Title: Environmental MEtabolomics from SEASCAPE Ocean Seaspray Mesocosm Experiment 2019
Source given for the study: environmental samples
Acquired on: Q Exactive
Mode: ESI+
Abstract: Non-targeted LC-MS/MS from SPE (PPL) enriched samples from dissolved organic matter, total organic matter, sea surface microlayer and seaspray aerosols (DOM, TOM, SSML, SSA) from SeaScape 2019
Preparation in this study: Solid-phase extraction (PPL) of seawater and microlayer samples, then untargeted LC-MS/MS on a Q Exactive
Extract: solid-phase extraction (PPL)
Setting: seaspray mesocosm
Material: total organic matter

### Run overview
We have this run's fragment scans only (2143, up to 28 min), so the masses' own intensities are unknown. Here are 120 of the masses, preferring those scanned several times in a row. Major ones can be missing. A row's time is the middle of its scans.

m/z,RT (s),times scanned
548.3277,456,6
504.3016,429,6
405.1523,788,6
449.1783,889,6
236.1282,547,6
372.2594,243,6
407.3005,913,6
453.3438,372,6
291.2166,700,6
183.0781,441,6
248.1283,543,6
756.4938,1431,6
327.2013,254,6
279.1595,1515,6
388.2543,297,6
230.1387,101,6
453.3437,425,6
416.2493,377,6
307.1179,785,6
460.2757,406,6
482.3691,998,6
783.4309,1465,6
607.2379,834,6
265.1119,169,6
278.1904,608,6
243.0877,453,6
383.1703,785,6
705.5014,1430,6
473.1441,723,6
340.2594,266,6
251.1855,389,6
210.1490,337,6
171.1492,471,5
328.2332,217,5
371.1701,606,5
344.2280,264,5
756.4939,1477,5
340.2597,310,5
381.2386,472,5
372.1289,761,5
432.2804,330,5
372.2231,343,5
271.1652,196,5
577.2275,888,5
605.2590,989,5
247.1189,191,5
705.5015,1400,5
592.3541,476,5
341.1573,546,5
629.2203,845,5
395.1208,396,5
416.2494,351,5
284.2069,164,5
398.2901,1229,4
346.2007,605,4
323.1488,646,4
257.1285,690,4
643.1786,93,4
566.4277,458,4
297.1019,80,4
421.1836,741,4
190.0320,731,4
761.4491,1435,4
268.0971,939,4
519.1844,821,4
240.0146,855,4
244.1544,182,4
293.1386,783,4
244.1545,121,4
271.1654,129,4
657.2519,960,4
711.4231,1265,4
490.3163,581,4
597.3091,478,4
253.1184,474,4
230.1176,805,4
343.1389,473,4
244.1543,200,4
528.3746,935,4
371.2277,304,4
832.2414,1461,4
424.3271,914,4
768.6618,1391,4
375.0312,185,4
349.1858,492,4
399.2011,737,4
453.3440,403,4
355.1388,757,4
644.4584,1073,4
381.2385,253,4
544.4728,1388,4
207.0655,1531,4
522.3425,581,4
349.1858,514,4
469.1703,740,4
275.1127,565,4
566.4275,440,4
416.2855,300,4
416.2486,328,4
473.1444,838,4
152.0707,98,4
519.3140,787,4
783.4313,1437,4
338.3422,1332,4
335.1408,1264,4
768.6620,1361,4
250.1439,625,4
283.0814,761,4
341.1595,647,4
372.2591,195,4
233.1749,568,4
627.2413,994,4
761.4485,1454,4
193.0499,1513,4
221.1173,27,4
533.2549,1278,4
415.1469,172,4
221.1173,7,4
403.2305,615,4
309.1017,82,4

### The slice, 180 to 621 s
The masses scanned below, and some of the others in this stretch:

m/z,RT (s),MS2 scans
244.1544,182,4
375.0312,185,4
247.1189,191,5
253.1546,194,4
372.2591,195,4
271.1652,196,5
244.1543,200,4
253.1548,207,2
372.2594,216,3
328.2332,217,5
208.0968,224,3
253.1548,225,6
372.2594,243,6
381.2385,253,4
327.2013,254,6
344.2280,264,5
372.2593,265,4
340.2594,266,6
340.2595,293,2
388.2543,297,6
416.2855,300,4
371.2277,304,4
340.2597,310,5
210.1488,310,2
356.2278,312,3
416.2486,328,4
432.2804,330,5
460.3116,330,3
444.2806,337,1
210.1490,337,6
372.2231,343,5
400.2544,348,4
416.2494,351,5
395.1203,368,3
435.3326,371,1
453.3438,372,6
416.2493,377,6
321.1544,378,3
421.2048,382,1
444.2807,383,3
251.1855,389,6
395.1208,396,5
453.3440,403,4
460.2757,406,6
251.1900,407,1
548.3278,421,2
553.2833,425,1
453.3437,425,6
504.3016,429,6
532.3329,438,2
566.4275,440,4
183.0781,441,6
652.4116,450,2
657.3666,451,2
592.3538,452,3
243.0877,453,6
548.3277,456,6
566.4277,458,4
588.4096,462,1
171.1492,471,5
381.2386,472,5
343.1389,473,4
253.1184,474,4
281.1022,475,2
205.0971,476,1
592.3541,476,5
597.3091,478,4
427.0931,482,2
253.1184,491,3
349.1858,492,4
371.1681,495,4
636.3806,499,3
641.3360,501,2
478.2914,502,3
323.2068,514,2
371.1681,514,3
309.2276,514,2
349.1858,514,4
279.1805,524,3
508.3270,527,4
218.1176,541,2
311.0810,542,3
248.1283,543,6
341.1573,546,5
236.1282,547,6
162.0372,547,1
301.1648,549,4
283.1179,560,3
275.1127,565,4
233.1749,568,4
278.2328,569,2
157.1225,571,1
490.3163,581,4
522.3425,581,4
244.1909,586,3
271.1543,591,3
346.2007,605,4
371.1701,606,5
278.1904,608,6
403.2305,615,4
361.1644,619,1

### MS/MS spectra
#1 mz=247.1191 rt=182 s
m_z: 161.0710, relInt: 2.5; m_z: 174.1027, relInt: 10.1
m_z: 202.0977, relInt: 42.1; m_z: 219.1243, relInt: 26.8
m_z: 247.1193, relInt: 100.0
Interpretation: Ion C12H15N4O2+, likely [M+H]+ of C12H14N4O2; structure open.
Peaks:
- 247.1193 precursor
- 219.1243 C11H15N4O+ (loss of CO)
- 202.0977 C11H12N3O+ (loss of CH3NO)
- 174.1027 C10H12N3+ (loss of C2H3NO2)
- 161.0710 C9H9N2O+ (loss of C3H6N2O)

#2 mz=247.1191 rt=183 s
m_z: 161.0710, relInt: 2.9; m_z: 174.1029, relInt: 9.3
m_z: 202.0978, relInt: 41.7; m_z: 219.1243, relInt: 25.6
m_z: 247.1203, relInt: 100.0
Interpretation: Ion C12H15N4O2+, likely [M+H]+ of C12H14N4O2; structure open.
Peaks:
- 247.1203 precursor
- 219.1243 C11H15N4O+ (loss of CO)
- 202.0978 C11H12N3O+ (loss of CH3NO)
- 174.1029 C10H12N3+ (loss of C2H3NO2)
- 161.0710 C9H9N2O+ (loss of C3H6N2O)

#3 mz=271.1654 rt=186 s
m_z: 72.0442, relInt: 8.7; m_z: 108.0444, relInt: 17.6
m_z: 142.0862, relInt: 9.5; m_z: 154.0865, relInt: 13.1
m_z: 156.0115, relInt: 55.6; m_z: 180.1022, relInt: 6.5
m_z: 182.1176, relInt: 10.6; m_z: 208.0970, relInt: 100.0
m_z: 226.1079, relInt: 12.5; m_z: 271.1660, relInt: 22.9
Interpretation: Best ion formula, uncertain: C13H23N2O4+. A better scan would help confirm this.
Peaks:
- 271.1660 precursor
- 226.1079 C11H16NO4+ (loss of C2H7N)
- 208.0970 C11H14NO3+
- 182.1176 C10H16NO2+ (loss of C3H7NO2)
- 180.1022 C10H14NO2+ (loss of C3H9NO2)
- 154.0865 C8H12NO2+
- 142.0862 C7H12NO2+
- 108.0444 C6H6NO+
- 72.0442 C3H6NO+
Chance of each structure for C13H22N2O4 [M+H]+:
- 5% 2,4-diacetyl-N,N'-diethylpentanediamide, CCNC(=O)C(CC(C(C)=O)C(=O)NCC)C(C)=O
- 5% CN(C)C(=O)CC(=O)CCCC(=O)CC(=O)N(C)C (in silico)
- 90% not listed

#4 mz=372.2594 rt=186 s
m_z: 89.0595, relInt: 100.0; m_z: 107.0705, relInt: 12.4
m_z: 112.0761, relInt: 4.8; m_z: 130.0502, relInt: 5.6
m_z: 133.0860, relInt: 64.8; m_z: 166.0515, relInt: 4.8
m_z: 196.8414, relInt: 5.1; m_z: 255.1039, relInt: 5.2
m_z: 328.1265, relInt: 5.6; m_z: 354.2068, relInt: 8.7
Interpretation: Ion C16H38NO8+, likely [M+NH4]+ of C16H34O8; structure open. A better scan would help confirm this.
Peaks:
- 133.0860 C6H13O3+
- 107.0705 C4H11O3+
- 89.0595 C4H9O2+
Chance of each structure for C16H34O8 [M+NH4]+:
- 10% CCOCCOCCOCCOCCOCCOCCOCCO
- 90% not listed

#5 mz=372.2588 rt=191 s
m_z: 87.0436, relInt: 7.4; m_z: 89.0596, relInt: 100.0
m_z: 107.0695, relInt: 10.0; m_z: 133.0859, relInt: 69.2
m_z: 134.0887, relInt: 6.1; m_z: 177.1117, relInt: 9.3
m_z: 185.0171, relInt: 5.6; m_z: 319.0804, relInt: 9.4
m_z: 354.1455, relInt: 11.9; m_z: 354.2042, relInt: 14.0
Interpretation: Best ion formula, uncertain: C16H38NO8+. A better scan would help confirm this.
Peaks:
- 177.1117 C8H17O4+
- 133.0859 C6H13O3+
- 107.0695 C4H11O3+
- 89.0596 C4H9O2+
- 87.0436 C4H7O2+
Chance of each structure for C16H34O8 [M+NH4]+:
- 12% CCOCCOCCOCCOCCOCCOCCOCCO
- 88% not listed

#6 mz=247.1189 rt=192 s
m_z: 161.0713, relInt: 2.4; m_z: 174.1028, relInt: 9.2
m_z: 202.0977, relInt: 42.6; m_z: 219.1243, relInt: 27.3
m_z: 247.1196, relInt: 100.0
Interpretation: Ion C12H15N4O2+, likely [M+H]+ of C12H14N4O2; structure open.
Peaks:
- 247.1196 precursor
- 219.1243 C11H15N4O+ (loss of CO)
- 202.0977 C11H12N3O+ (loss of CH3NO)
- 174.1028 C10H12N3+ (loss of C2H3NO2)
- 161.0713 C9H9N2O+ (loss of C3H6N2O)

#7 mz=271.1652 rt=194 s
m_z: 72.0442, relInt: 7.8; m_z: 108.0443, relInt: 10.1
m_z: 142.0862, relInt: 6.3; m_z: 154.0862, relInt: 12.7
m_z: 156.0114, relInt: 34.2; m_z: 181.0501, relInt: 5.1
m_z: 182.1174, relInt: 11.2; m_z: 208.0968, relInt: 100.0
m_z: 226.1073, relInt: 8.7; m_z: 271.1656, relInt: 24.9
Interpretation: Best ion formula, uncertain: C13H23N2O4+. A better scan would help confirm this.
Peaks:
- 271.1656 precursor
- 226.1073 C11H16NO4+ (loss of C2H7N)
- 208.0968 C11H14NO3+
- 182.1174 C10H16NO2+ (loss of C3H7NO2)
- 154.0862 C8H12NO2+
- 142.0862 C7H12NO2+
- 108.0443 C6H6NO+
- 72.0442 C3H6NO+
Chance of each structure for C13H22N2O4 [M+H]+:
- 5% 2,4-diacetyl-N,N'-diethylpentanediamide, CCNC(=O)C(CC(C(C)=O)C(=O)NCC)C(C)=O
- 5% CN(C)C(=O)CC(=O)CCCC(=O)CC(=O)N(C)C (in silico)
- 90% not listed

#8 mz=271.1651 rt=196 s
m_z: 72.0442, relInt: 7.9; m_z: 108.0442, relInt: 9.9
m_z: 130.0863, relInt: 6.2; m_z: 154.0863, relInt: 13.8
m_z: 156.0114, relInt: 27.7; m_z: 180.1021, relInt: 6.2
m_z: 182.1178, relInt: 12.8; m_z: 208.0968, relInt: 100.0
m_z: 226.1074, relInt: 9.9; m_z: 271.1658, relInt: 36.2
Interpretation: Best ion formula, uncertain: C13H23N2O4+. A better scan would help confirm this.
Peaks:
- 271.1658 precursor
- 226.1074 C11H16NO4+ (loss of C2H7N)
- 208.0968 C11H14NO3+
- 182.1178 C10H16NO2+ (loss of C3H7NO2)
- 180.1021 C10H14NO2+ (loss of C3H9NO2)
- 154.0863 C8H12NO2+
- 130.0863 C6H12NO2+
- 108.0442 C6H6NO+
- 72.0442 C3H6NO+

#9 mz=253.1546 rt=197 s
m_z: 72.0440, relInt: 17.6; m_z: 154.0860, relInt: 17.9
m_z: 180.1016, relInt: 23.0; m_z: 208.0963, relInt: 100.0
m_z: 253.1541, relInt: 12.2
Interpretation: Ion C13H21N2O3+, likely [M+H]+ of C13H20N2O3; structure open.
Peaks:
- 253.1541 precursor
- 208.0963 C11H14NO3+ (loss of C2H7N)
- 180.1016 C10H14NO2+ (loss of C3H7NO)
- 154.0860 C8H12NO2+ (loss of C5H9NO)
- 72.0440 C3H6NO+
Chance of each structure for C13H20N2O3 [M+H]+:
- 6% COc1ccc(OC(=O)N(C)C)c(CN(C)C)c1
- 4% COc1ccc(CN(C)C)c(OC(=O)N(C)C)c1
- 90% not listed

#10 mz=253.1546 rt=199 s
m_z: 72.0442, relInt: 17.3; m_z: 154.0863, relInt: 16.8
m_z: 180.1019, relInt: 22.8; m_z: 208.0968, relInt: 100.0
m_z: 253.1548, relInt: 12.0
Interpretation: Ion C13H21N2O3+, likely [M+H]+ of C13H20N2O3; structure open.
Peaks:
- 253.1548 precursor
- 208.0968 C11H14NO3+ (loss of C2H7N)
- 180.1019 C10H14NO2+ (loss of C3H7NO)
- 154.0863 C8H12NO2+ (loss of C5H9NO)
- 72.0442 C3H6NO+
Chance of each structure for C13H20N2O3 [M+H]+:
- 6% COc1ccc(OC(=O)N(C)C)c(CN(C)C)c1
- 4% COc1ccc(CN(C)C)c(OC(=O)N(C)C)c1
- 90% not listed

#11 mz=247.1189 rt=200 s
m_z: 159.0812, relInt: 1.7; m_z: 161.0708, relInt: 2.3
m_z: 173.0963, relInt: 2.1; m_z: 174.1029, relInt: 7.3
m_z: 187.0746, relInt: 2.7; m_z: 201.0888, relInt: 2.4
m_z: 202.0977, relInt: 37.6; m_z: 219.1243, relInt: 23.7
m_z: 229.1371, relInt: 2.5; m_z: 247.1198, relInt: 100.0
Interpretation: Ion C12H15N4O2+, likely [M+H]+ of C12H14N4O2; structure open.
Peaks:
- 247.1198 precursor
- 219.1243 C11H15N4O+ (loss of CO)
- 202.0977 C11H12N3O+ (loss of CH3NO)
- 174.1029 C10H12N3+ (loss of C2H3NO2)
- 161.0708 C9H9N2O+ (loss of C3H6N2O)

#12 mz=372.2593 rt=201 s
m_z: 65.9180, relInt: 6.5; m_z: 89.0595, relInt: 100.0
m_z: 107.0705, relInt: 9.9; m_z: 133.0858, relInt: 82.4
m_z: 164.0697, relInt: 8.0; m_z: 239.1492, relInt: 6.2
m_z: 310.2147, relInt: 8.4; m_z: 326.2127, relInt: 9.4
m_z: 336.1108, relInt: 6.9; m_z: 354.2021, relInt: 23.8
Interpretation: Ion C16H38NO8+, likely [M+NH4]+ of C16H34O8; structure open. A better scan would help confirm this.
Peaks:
- 239.1492 C10H23O6+
- 164.0697 C9H10NO2+
- 133.0858 C6H13O3+
- 107.0705 C4H11O3+
- 89.0595 C4H9O2+
Chance of each structure for C16H34O8 [M+NH4]+:
- 42% CCOCCOCCOCCOCCOCCOCCOCCO
- 4% OCCOCCOCCOCCCCOCCOCCOCCO
- 54% not listed

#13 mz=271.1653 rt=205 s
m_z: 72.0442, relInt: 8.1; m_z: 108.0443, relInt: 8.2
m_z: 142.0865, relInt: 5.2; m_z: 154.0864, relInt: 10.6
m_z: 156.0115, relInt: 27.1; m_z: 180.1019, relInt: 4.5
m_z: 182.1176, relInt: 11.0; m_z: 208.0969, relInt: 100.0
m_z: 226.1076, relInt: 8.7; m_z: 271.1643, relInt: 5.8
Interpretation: Ion C13H23N2O4+, likely [M+H]+ of C13H22N2O4; structure open. A better scan would help confirm this.
Peaks:
- 271.1643 precursor
- 226.1076 C11H16NO4+ (loss of C2H7N)
- 208.0969 C11H14NO3+
- 182.1176 C10H16NO2+ (loss of C3H7NO2)
- 180.1019 C10H14NO2+ (loss of C3H9NO2)
- 154.0864 C8H12NO2+
- 142.0865 C7H12NO2+
- 108.0443 C6H6NO+
- 72.0442 C3H6NO+

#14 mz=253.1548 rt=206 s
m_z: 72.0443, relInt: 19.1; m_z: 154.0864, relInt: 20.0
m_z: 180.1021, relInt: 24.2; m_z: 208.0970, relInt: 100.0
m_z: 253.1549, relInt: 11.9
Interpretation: Ion C13H21N2O3+, likely [M+H]+ of C13H20N2O3; structure open.
Peaks:
- 253.1549 precursor
- 208.0970 C11H14NO3+ (loss of C2H7N)
- 180.1021 C10H14NO2+ (loss of C3H7NO)
- 154.0864 C8H12NO2+ (loss of C5H9NO)
- 72.0443 C3H6NO+
Chance of each structure for C13H20N2O3 [M+H]+:
- 6% COc1ccc(OC(=O)N(C)C)c(CN(C)C)c1
- 4% COc1ccc(CN(C)C)c(OC(=O)N(C)C)c1
- 90% not listed

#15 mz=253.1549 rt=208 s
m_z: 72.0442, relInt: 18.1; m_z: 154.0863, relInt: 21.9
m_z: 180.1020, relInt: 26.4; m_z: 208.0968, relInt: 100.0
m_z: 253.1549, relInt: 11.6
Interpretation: Ion C13H21N2O3+, likely [M+H]+ of C13H20N2O3; structure open.
Peaks:
- 253.1549 precursor
- 208.0968 C11H14NO3+ (loss of C2H7N)
- 180.1020 C10H14NO2+ (loss of C3H7NO)
- 154.0863 C8H12NO2+ (loss of C5H9NO)
- 72.0442 C3H6NO+
Chance of each structure for C13H20N2O3 [M+H]+:
- 6% COc1ccc(OC(=O)N(C)C)c(CN(C)C)c1
- 4% COc1ccc(CN(C)C)c(OC(=O)N(C)C)c1
- 90% not listed

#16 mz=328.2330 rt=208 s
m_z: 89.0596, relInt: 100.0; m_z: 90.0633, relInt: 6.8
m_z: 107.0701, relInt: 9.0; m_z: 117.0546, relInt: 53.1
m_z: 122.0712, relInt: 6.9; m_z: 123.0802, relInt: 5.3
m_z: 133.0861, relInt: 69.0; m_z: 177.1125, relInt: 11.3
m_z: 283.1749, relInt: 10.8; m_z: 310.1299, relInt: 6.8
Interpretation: Ion C14H34NO7+, likely [M+NH4]+ of C14H30O7; structure open.
Peaks:
- 283.1749 C12H27O7+ (loss of C2H7N)
- 177.1125 C8H17O4+
- 133.0861 C6H13O3+
- 123.0802 C8H11O+
- 117.0546 C5H9O3+
- 107.0701 C4H11O3+
- 89.0596 C4H9O2+
Chance of each structure for C14H30O7 [M+NH4]+:
- 48% CCOCCOCCOCCOCCOCCOCCO
- 3% CCC(O)COCCOCCOCCOCCOCCO
- 49% not listed

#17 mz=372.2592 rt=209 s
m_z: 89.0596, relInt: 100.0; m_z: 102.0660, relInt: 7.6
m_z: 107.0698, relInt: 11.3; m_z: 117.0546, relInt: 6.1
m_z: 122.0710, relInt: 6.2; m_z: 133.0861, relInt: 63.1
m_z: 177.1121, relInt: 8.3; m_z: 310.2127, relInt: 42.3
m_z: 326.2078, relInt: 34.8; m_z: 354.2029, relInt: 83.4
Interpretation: Ion C16H38NO8+, likely [M+NH4]+ of C16H34O8; structure open. A better scan would help confirm this.
Peaks:
- 177.1121 C8H17O4+
- 133.0861 C6H13O3+
- 117.0546 C5H9O3+
- 107.0698 C4H11O3+
- 89.0596 C4H9O2+
Chance of each structure for C16H34O8 [M+NH4]+:
- 10% CCOCCOCCOCCOCCOCCOCCOCCO
- 90% not listed

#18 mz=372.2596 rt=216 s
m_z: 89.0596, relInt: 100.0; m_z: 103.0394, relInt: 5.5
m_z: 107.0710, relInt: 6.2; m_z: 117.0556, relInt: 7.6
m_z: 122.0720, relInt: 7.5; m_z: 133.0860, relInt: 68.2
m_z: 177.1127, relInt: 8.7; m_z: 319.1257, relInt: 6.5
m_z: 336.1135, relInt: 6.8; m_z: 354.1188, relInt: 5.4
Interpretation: Ion C16H38NO8+, likely [M+NH4]+ of C16H34O8; structure open.
Peaks:
- 177.1127 C8H17O4+
- 133.0860 C6H13O3+
- 117.0556 C5H9O3+
- 107.0710 C4H11O3+
- 103.0394 C4H7O3+
- 89.0596 C4H9O2+

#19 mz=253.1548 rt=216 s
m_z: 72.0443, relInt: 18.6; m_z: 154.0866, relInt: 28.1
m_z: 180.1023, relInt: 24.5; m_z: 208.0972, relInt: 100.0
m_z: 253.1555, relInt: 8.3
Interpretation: Ion C13H21N2O3+, likely [M+H]+ of C13H20N2O3; structure open.
Peaks:
- 253.1555 precursor
- 208.0972 C11H14NO3+ (loss of C2H7N)
- 180.1023 C10H14NO2+ (loss of C3H7NO)
- 154.0866 C8H12NO2+ (loss of C5H9NO)
- 72.0443 C3H6NO+
Chance of each structure for C13H20N2O3 [M+H]+:
- 6% COc1ccc(OC(=O)N(C)C)c(CN(C)C)c1
- 4% COc1ccc(CN(C)C)c(OC(=O)N(C)C)c1
- 90% not listed

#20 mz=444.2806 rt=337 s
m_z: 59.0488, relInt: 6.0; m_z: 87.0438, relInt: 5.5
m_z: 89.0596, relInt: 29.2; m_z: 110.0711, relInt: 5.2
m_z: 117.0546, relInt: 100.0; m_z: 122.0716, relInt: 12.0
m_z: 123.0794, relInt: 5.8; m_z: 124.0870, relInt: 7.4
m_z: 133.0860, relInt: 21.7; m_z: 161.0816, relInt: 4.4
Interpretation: Tentatively CCOCCOCCOCCOCCOCCOCCOCCOCC(=O)OC (C19H38O10, [M+NH4]+).
Peaks:
- 161.0816 C7H13O4+
- 133.0860 C6H13O3+
- 117.0546 C5H9O3+
- 89.0596 C4H9O2+
- 87.0438 C4H7O2+
- 59.0488 C3H7O+
Chance of each structure for C19H38O10 [M+NH4]+:
- 52% CCOCCOCCOCCOCCOCCOCCOCCOCC(=O)OC
- 4% CCOC(=O)CCOCCOCCOCCOCCOCCOCCOCCO
- 44% not listed

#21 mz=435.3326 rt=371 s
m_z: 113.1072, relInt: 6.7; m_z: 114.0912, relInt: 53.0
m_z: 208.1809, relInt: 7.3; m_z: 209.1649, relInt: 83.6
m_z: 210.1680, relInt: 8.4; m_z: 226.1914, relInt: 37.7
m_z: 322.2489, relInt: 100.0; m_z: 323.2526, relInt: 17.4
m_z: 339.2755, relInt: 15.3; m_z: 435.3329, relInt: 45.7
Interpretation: Best ion formula, uncertain: C24H43N4O3+.
Peaks:
- 435.3329 precursor
- 339.2755 C18H35N4O2+ (loss of C6H8O)
- 322.2489 C18H32N3O2+
- 226.1914 C12H24N3O+
- 209.1649 C12H21N2O+
- 208.1809 C12H22N3+
- 114.0912 C6H12NO+
- 113.1072 C6H13N2+

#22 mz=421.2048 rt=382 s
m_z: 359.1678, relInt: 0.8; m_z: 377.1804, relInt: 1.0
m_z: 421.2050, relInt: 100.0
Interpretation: Ion formula C17H34NaO10+; adduct and structure open. Another ion of the same compound would help confirm this.

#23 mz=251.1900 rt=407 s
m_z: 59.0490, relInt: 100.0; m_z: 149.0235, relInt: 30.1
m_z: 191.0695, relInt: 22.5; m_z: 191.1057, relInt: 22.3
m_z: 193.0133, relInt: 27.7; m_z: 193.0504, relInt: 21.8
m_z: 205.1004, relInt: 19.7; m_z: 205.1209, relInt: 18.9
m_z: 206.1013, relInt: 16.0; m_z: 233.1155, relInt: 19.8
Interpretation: Small ions: 59.0490 C3H7O+.

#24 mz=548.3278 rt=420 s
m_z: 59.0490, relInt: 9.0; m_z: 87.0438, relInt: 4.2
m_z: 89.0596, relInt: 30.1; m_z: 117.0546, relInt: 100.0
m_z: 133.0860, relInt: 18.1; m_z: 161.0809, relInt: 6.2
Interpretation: Likely COC(=O)COCCOCCOCCOCCOCCOCCOCCOCCOCCOCCO (C23H46O13, [M+NH4]+).
Peaks:
- 161.0809 C7H13O4+
- 133.0860 C6H13O3+
- 117.0546 C5H9O3+
- 89.0596 C4H9O2+
- 87.0438 C4H7O2+
- 59.0490 C3H7O+
Chance of each structure for C23H46O13 [M+NH4]+:
- 73% COC(=O)COCCOCCOCCOCCOCCOCCOCCOCCOCCOCCO
- 4% O=C(O)CCOCCOCCOCCOCCOCCOCCOCCOCCOCCOCCO
- 23% not listed

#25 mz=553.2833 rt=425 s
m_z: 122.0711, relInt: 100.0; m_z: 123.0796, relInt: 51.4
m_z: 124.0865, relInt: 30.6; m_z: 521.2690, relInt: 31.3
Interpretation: Comes out with scan 24, and together they fit one molecule, C23H46O13, as [M+NH4]+ there and [M+Na]+ here. Tentatively COC(=O)COCCOCCOCCOCCOCCOCCOCCOCCOCCOCCO (C23H46O13, [M+Na]+). Another ion of the same compound would help confirm this.
Peaks:
- 123.0796 C8H11O+

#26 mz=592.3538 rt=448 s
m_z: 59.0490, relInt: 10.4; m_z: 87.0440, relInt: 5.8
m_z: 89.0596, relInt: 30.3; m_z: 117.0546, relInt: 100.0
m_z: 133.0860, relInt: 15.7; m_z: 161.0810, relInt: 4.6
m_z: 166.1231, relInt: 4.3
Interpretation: Likely COC(=O)COCCOCCOCCOCCOCCOCCOCCOCCOCCOCCOCCO (C25H50O14, [M+NH4]+).
Peaks:
- 166.1231 C10H16NO+
- 161.0810 C7H13O4+
- 133.0860 C6H13O3+
- 117.0546 C5H9O3+
- 89.0596 C4H9O2+
- 87.0440 C4H7O2+
- 59.0490 C3H7O+
Chance of each structure for C25H50O14 [M+NH4]+:
- 73% COC(=O)COCCOCCOCCOCCOCCOCCOCCOCCOCCOCCOCCO
- 27% not listed

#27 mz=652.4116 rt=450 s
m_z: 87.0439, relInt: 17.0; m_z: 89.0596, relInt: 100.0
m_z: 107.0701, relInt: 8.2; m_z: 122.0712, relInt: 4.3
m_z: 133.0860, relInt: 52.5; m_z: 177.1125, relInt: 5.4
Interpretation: Tentative: HO-PEG14-OH (C28H58O15, [M+NH4]+), C(COCCOCCOCCOCCOCCO)OCCOCCOCCOCCOCCOCCOCCOCCO, or a close isomer.
Peaks:
- 177.1125 C8H17O4+
- 133.0860 C6H13O3+
- 89.0596 C4H9O2+
- 87.0439 C4H7O2+

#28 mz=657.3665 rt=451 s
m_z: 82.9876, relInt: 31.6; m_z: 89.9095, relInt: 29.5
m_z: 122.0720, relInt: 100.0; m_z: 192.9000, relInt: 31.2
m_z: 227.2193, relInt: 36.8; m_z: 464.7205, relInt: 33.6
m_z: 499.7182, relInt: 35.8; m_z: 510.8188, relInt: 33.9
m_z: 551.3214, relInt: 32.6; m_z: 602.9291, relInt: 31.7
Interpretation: Elutes with scan 27, and together they fit one molecule, C28H58O15, as [M+NH4]+ there and [M+Na]+ here. So this ion is probably C28H58NaO15+.

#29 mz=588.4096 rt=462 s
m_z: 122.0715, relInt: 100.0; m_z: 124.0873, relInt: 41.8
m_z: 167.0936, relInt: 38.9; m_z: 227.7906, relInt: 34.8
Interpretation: Tentatively O=C1CCCCCNC(=O)CCCCCNC(=O)CCCCCNC(=O)CCCCCNC(=O)CCCCCN1 (C30H55N5O5, [M+Na]+). Another ion of the same compound would help confirm this.
Peaks:
- 167.0936 C7H11N4O+
- 124.0873 C6H10N3+
- 122.0715 C6H8N3+

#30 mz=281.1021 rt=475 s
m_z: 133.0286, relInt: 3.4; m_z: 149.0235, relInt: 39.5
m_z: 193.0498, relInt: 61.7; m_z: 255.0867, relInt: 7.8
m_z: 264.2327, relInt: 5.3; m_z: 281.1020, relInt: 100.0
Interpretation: Best ion formula, uncertain: C14H17O6+.
Peaks:
- 281.1020 precursor
- 255.0867 C12H15O6+ (loss of C2H2)
- 193.0498 C10H9O4+ (loss of C4H8O2)
- 149.0235 C8H5O3+
- 133.0286 C8H5O2+
Chance of each structure for C14H16O6 [M+H]+:
- 26% O=C1OCCOCCOCCOC(=O)c2cccc1c2
- 3% O=C1OCCOCCOCCOC(=O)c2ccccc21 (in silico)
- 71% not listed

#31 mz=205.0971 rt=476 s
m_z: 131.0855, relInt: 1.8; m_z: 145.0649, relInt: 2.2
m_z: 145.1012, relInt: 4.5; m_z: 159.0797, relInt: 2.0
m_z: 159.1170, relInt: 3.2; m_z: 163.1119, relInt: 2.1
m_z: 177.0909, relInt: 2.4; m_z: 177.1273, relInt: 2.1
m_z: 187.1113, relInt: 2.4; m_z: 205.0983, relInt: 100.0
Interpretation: Ion formula C11H13N2O2+; adduct and structure open.

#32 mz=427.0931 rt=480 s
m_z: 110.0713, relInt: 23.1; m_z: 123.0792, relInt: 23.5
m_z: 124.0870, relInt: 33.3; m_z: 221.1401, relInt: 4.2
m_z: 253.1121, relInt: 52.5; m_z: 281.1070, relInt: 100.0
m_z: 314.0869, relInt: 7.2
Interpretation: Ranked ion formulas (unconfirmed): C16H19N4O8S+ 0.13. Small ions: 124.0870 C6H10N3+, 110.0713 C5H8N3+.

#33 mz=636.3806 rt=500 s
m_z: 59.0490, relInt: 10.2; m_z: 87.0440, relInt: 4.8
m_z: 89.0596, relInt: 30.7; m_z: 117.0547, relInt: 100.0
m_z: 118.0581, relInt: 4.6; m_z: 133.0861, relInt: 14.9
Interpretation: Likely COC(=O)COCCOCCOCCOCCOCCOCCOCCOCCOCCOCCOCCOCCO (C27H54O15, [M+NH4]+).
Peaks:
- 133.0861 C6H13O3+
- 117.0547 C5H9O3+
- 89.0596 C4H9O2+
- 87.0440 C4H7O2+
- 59.0490 C3H7O+
Chance of each structure for C27H54O15 [M+NH4]+:
- 74% COC(=O)COCCOCCOCCOCCOCCOCCOCCOCCOCCOCCOCCOCCO
- 6% O=C(O)CCOCCOCCOCCOCCOCCOCCOCCOCCOCCOCCOCCOCCO
- 20% not listed

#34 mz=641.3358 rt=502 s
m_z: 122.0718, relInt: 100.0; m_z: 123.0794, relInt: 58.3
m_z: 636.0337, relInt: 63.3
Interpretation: Appears at about the same time as scan 33, and the two masses fit one molecule, C27H54O15, as [M+NH4]+ there and [M+Na]+ here. The ion is then C27H54NaO15+.

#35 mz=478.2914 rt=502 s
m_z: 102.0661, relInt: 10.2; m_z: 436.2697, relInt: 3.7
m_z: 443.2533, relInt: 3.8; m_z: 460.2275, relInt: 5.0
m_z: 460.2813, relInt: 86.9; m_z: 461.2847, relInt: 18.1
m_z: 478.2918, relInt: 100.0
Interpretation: Ion C25H40N3O6+, likely [M+H]+ of C25H39N3O6; structure open.
Peaks:
- 478.2918 precursor
- 460.2813 C25H38N3O5+ (loss of H2O)
- 443.2533 C25H35N2O5+ (loss of H2O + NH3)
- 436.2697 C24H38NO6+ (loss of CH2N2)
- 102.0661 C3H8N3O+

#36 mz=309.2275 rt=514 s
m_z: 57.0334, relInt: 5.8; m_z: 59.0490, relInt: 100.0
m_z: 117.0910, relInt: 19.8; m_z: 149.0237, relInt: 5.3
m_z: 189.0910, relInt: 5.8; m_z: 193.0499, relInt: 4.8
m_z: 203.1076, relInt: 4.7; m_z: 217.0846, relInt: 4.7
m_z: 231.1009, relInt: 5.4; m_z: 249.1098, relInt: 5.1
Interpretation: Ion C15H33O6+, likely [M+H]+ of C15H32O6; structure open. Likely class: Organooxygen compounds.
Peaks:
- 117.0910 C6H13O2+
- 59.0490 C3H7O+
- 57.0334 C3H5O+
Chance of each structure for C15H32O6 [M+H]+:
- 24% PPG (5), CC(O)COC(C)COC(C)COC(C)COC(C)CO
- 76% not listed

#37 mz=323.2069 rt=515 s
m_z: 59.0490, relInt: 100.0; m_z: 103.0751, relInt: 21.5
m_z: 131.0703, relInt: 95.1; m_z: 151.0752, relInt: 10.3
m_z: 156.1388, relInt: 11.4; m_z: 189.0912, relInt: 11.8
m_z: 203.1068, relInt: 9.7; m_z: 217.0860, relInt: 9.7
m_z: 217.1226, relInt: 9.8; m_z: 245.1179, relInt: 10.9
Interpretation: Best ion formula, uncertain: C15H31O7+.
Peaks:
- 151.0752 C9H11O2+
- 131.0703 C6H11O3+
- 103.0751 C5H11O2+
- 59.0490 C3H7O+

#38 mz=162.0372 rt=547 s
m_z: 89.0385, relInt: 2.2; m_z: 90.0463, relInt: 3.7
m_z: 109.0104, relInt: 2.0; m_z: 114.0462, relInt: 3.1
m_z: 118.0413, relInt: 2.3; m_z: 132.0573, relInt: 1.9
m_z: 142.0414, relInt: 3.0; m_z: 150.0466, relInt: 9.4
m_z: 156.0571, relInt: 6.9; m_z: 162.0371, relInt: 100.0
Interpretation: Ion formula C9H8NS+; adduct and structure open. Possibly formed in the source.

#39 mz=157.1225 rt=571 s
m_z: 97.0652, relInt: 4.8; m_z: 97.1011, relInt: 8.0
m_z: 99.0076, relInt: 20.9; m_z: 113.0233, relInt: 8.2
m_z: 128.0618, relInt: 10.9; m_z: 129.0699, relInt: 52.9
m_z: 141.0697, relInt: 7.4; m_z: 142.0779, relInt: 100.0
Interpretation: Ion C9H17O2+, likely [M+H]+ of C9H16O2; structure open.

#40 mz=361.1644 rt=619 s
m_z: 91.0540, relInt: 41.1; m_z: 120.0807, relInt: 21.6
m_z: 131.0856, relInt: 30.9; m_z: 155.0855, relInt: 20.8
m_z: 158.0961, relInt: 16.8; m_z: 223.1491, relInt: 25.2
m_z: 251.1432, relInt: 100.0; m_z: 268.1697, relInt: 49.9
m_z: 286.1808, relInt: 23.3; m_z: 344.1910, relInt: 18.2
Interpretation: Small ions: 158.0961 C11H12N+, 155.0855 C12H11+, 131.0856 C10H11+, 120.0807 C8H10N+, 91.0540 C7H7+.

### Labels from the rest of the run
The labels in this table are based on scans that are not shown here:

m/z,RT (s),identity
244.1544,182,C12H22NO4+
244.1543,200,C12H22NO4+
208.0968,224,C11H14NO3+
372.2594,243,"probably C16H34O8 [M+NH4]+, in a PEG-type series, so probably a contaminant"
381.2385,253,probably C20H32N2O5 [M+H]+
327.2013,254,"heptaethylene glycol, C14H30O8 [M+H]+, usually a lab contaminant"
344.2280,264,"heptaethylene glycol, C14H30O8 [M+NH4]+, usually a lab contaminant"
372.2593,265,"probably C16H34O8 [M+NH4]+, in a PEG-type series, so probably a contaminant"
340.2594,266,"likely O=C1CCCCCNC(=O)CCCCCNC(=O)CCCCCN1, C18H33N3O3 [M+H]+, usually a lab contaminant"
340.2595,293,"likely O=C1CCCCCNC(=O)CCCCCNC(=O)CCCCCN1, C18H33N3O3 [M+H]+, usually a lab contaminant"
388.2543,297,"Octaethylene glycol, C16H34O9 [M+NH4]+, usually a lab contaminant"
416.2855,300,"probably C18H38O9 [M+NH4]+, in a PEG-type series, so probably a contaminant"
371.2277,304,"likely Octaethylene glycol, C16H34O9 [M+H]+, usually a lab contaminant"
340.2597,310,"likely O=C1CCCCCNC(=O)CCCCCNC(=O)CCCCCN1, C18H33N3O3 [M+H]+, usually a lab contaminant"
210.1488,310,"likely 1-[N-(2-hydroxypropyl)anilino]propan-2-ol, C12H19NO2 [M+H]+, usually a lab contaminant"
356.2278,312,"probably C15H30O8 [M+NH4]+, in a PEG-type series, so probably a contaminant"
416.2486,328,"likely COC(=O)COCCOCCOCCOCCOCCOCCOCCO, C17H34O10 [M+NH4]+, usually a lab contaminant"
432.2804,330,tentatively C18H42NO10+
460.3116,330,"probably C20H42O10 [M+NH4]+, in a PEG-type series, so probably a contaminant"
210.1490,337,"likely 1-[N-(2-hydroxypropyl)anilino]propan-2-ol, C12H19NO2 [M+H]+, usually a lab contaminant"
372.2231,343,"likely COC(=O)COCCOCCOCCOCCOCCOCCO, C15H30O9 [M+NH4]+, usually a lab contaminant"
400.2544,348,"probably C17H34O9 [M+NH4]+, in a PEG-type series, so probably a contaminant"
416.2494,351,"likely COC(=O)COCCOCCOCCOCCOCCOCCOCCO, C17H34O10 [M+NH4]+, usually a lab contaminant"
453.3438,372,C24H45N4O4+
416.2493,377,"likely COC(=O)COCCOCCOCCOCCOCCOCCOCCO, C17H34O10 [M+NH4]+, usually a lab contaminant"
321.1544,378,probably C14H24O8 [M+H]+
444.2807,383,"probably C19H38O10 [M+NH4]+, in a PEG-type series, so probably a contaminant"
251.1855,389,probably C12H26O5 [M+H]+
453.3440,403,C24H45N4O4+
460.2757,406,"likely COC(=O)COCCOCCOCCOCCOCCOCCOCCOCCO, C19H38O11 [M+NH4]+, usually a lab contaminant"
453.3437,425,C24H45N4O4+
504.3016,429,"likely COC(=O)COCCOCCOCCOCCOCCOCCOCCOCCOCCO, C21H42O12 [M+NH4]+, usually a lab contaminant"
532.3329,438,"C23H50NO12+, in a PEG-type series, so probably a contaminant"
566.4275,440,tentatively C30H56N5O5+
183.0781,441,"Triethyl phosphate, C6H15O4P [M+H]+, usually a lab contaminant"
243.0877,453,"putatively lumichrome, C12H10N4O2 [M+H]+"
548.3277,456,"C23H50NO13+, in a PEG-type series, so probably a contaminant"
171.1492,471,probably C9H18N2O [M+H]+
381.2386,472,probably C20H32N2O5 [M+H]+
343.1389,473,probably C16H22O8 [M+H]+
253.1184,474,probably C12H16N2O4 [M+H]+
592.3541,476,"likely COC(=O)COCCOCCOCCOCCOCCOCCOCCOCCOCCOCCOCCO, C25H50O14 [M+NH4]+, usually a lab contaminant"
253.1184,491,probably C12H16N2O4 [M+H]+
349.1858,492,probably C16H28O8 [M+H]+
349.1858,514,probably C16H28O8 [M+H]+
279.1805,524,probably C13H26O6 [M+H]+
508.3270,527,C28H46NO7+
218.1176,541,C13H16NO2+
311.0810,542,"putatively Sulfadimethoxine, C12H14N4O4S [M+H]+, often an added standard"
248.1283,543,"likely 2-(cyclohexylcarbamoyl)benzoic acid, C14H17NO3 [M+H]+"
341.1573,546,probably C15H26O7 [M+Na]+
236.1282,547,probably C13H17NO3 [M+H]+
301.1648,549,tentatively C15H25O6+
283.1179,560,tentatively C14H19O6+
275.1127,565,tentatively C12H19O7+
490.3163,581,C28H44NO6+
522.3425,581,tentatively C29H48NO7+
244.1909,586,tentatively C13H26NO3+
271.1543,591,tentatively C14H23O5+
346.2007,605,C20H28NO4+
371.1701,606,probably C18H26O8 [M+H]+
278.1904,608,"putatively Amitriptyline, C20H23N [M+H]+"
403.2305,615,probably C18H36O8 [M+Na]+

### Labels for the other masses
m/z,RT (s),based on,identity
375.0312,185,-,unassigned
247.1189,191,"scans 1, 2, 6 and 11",probably C12H14N4O2 [M+H]+
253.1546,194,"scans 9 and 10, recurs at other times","probably C13H20N2O3 [M+H]+ (perhaps background, or a peak's tail)"
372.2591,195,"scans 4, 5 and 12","probably C16H34O8 [M+NH4]+, in a PEG-type series, so probably a contaminant"
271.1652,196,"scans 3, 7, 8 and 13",probably C13H22N2O4 [M+H]+
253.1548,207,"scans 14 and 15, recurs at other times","probably C13H20N2O3 [M+H]+ (perhaps background, or a peak's tail)"
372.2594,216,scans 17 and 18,"probably C16H34O8 [M+NH4]+, in a PEG-type series, so probably a contaminant"
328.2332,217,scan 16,"probably C14H30O7 [M+NH4]+, in a PEG-type series, so probably a contaminant"
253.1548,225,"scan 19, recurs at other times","probably C13H20N2O3 [M+H]+ (perhaps background, or a peak's tail)"
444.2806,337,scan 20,"tentatively CCOCCOCCOCCOCCOCCOCCOCCOCC(=O)OC, C19H38O10 [M+NH4]+, usually a lab contaminant"
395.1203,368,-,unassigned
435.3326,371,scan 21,tentatively C24H43N4O3+
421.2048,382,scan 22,probably C17H34NaO10+
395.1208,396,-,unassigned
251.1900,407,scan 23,unassigned
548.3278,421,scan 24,"likely COC(=O)COCCOCCOCCOCCOCCOCCOCCOCCOCCOCCO, C23H46O13 [M+NH4]+, usually a lab contaminant"
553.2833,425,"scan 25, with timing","probably [M+Na]+ of the molecule that gives 548.3278 (likely COC(=O)COCCOCCOCCOCCOCCOCCOCCOCCOCCOCCO), usually a lab contaminant"
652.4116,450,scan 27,"tentatively HO-PEG14-OH or an isomer, C28H58O15 [M+NH4]+, usually a lab contaminant"
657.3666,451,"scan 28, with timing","probably [M+Na]+ of the molecule that gives 652.4116 (tentatively HO-PEG14-OH or an isomer), usually a lab contaminant"
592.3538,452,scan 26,"likely COC(=O)COCCOCCOCCOCCOCCOCCOCCOCCOCCOCCOCCO, C25H50O14 [M+NH4]+, usually a lab contaminant"
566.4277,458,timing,"probably [M+H]+ of the molecule that gives 588.4096 (C30H55N5O5), usually a lab contaminant"
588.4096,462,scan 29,"tentatively O=C1CCCCCNC(=O)CCCCCNC(=O)CCCCCNC(=O)CCCCCNC(=O)CCCCCN1, C30H55N5O5 [M+Na]+, usually a lab contaminant"
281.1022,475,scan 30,tentatively C14H17O6+
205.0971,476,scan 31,probably C11H13N2O2+
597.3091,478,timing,"probably [M+Na]+ of the molecule that gives 592.3541 (likely COC(=O)COCCOCCOCCOCCOCCOCCOCCOCCOCCOCCOCCO), usually a lab contaminant"
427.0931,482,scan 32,unassigned
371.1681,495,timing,probably [M+Na]+ of the molecule that gives 349.1858 (C16H28O8)
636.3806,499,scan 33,"likely COC(=O)COCCOCCOCCOCCOCCOCCOCCOCCOCCOCCOCCOCCO, C27H54O15 [M+NH4]+, usually a lab contaminant"
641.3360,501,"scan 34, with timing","probably [M+Na]+ of the molecule that gives 636.3806 (C27H54O15), usually a lab contaminant"
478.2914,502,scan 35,probably C25H39N3O6 [M+H]+
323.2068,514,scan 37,tentatively C15H31O7+
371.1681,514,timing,probably [M+Na]+ of the molecule that gives 349.1858 (C16H28O8)
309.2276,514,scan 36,probably C15H32O6 [M+H]+
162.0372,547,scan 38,probably C9H8NS+
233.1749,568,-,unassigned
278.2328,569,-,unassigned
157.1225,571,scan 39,probably C9H16O2 [M+H]+
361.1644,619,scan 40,unassigned

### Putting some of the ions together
- At 421 s, 2 masses probably come from one molecule, likely COC(=O)COCCOCCOCCOCCOCCOCCOCCOCCOCCOCCO (C23H46O13), usually a lab contaminant: 548.3278 [M+NH4]+ and 553.2833 [M+Na]+.
- At 450 s, 2 masses probably come from one molecule, tentatively HO-PEG14-OH or an isomer (C28H58O15), usually a lab contaminant: 652.4116 [M+NH4]+ and 657.3666 [M+Na]+.
- At 462 s, 2 masses probably come from one molecule, tentatively O=C1CCCCCNC(=O)CCCCCNC(=O)CCCCCNC(=O)CCCCCNC(=O)CCCCCN1 (C30H55N5O5), usually a lab contaminant: 588.4096 [M+Na]+ and 566.4277 [M+H]+.
- At 476 s, 2 masses probably come from one molecule, likely COC(=O)COCCOCCOCCOCCOCCOCCOCCOCCOCCOCCOCCO (C25H50O14), usually a lab contaminant: 592.3541 [M+NH4]+ and 597.3091 [M+Na]+.
- At 492 s, 2 masses probably come from one molecule, C16H28O8: 349.1858 [M+H]+ and 371.1681 [M+Na]+.
- At 499 s, 2 masses probably come from one molecule, likely COC(=O)COCCOCCOCCOCCOCCOCCOCCOCCOCCOCCOCCOCCO (C27H54O15), usually a lab contaminant: 636.3806 [M+NH4]+ and 641.3360 [M+Na]+.
- At 514 s, 2 masses probably come from one molecule, C16H28O8: 349.1858 [M+H]+ and 371.1681 [M+Na]+.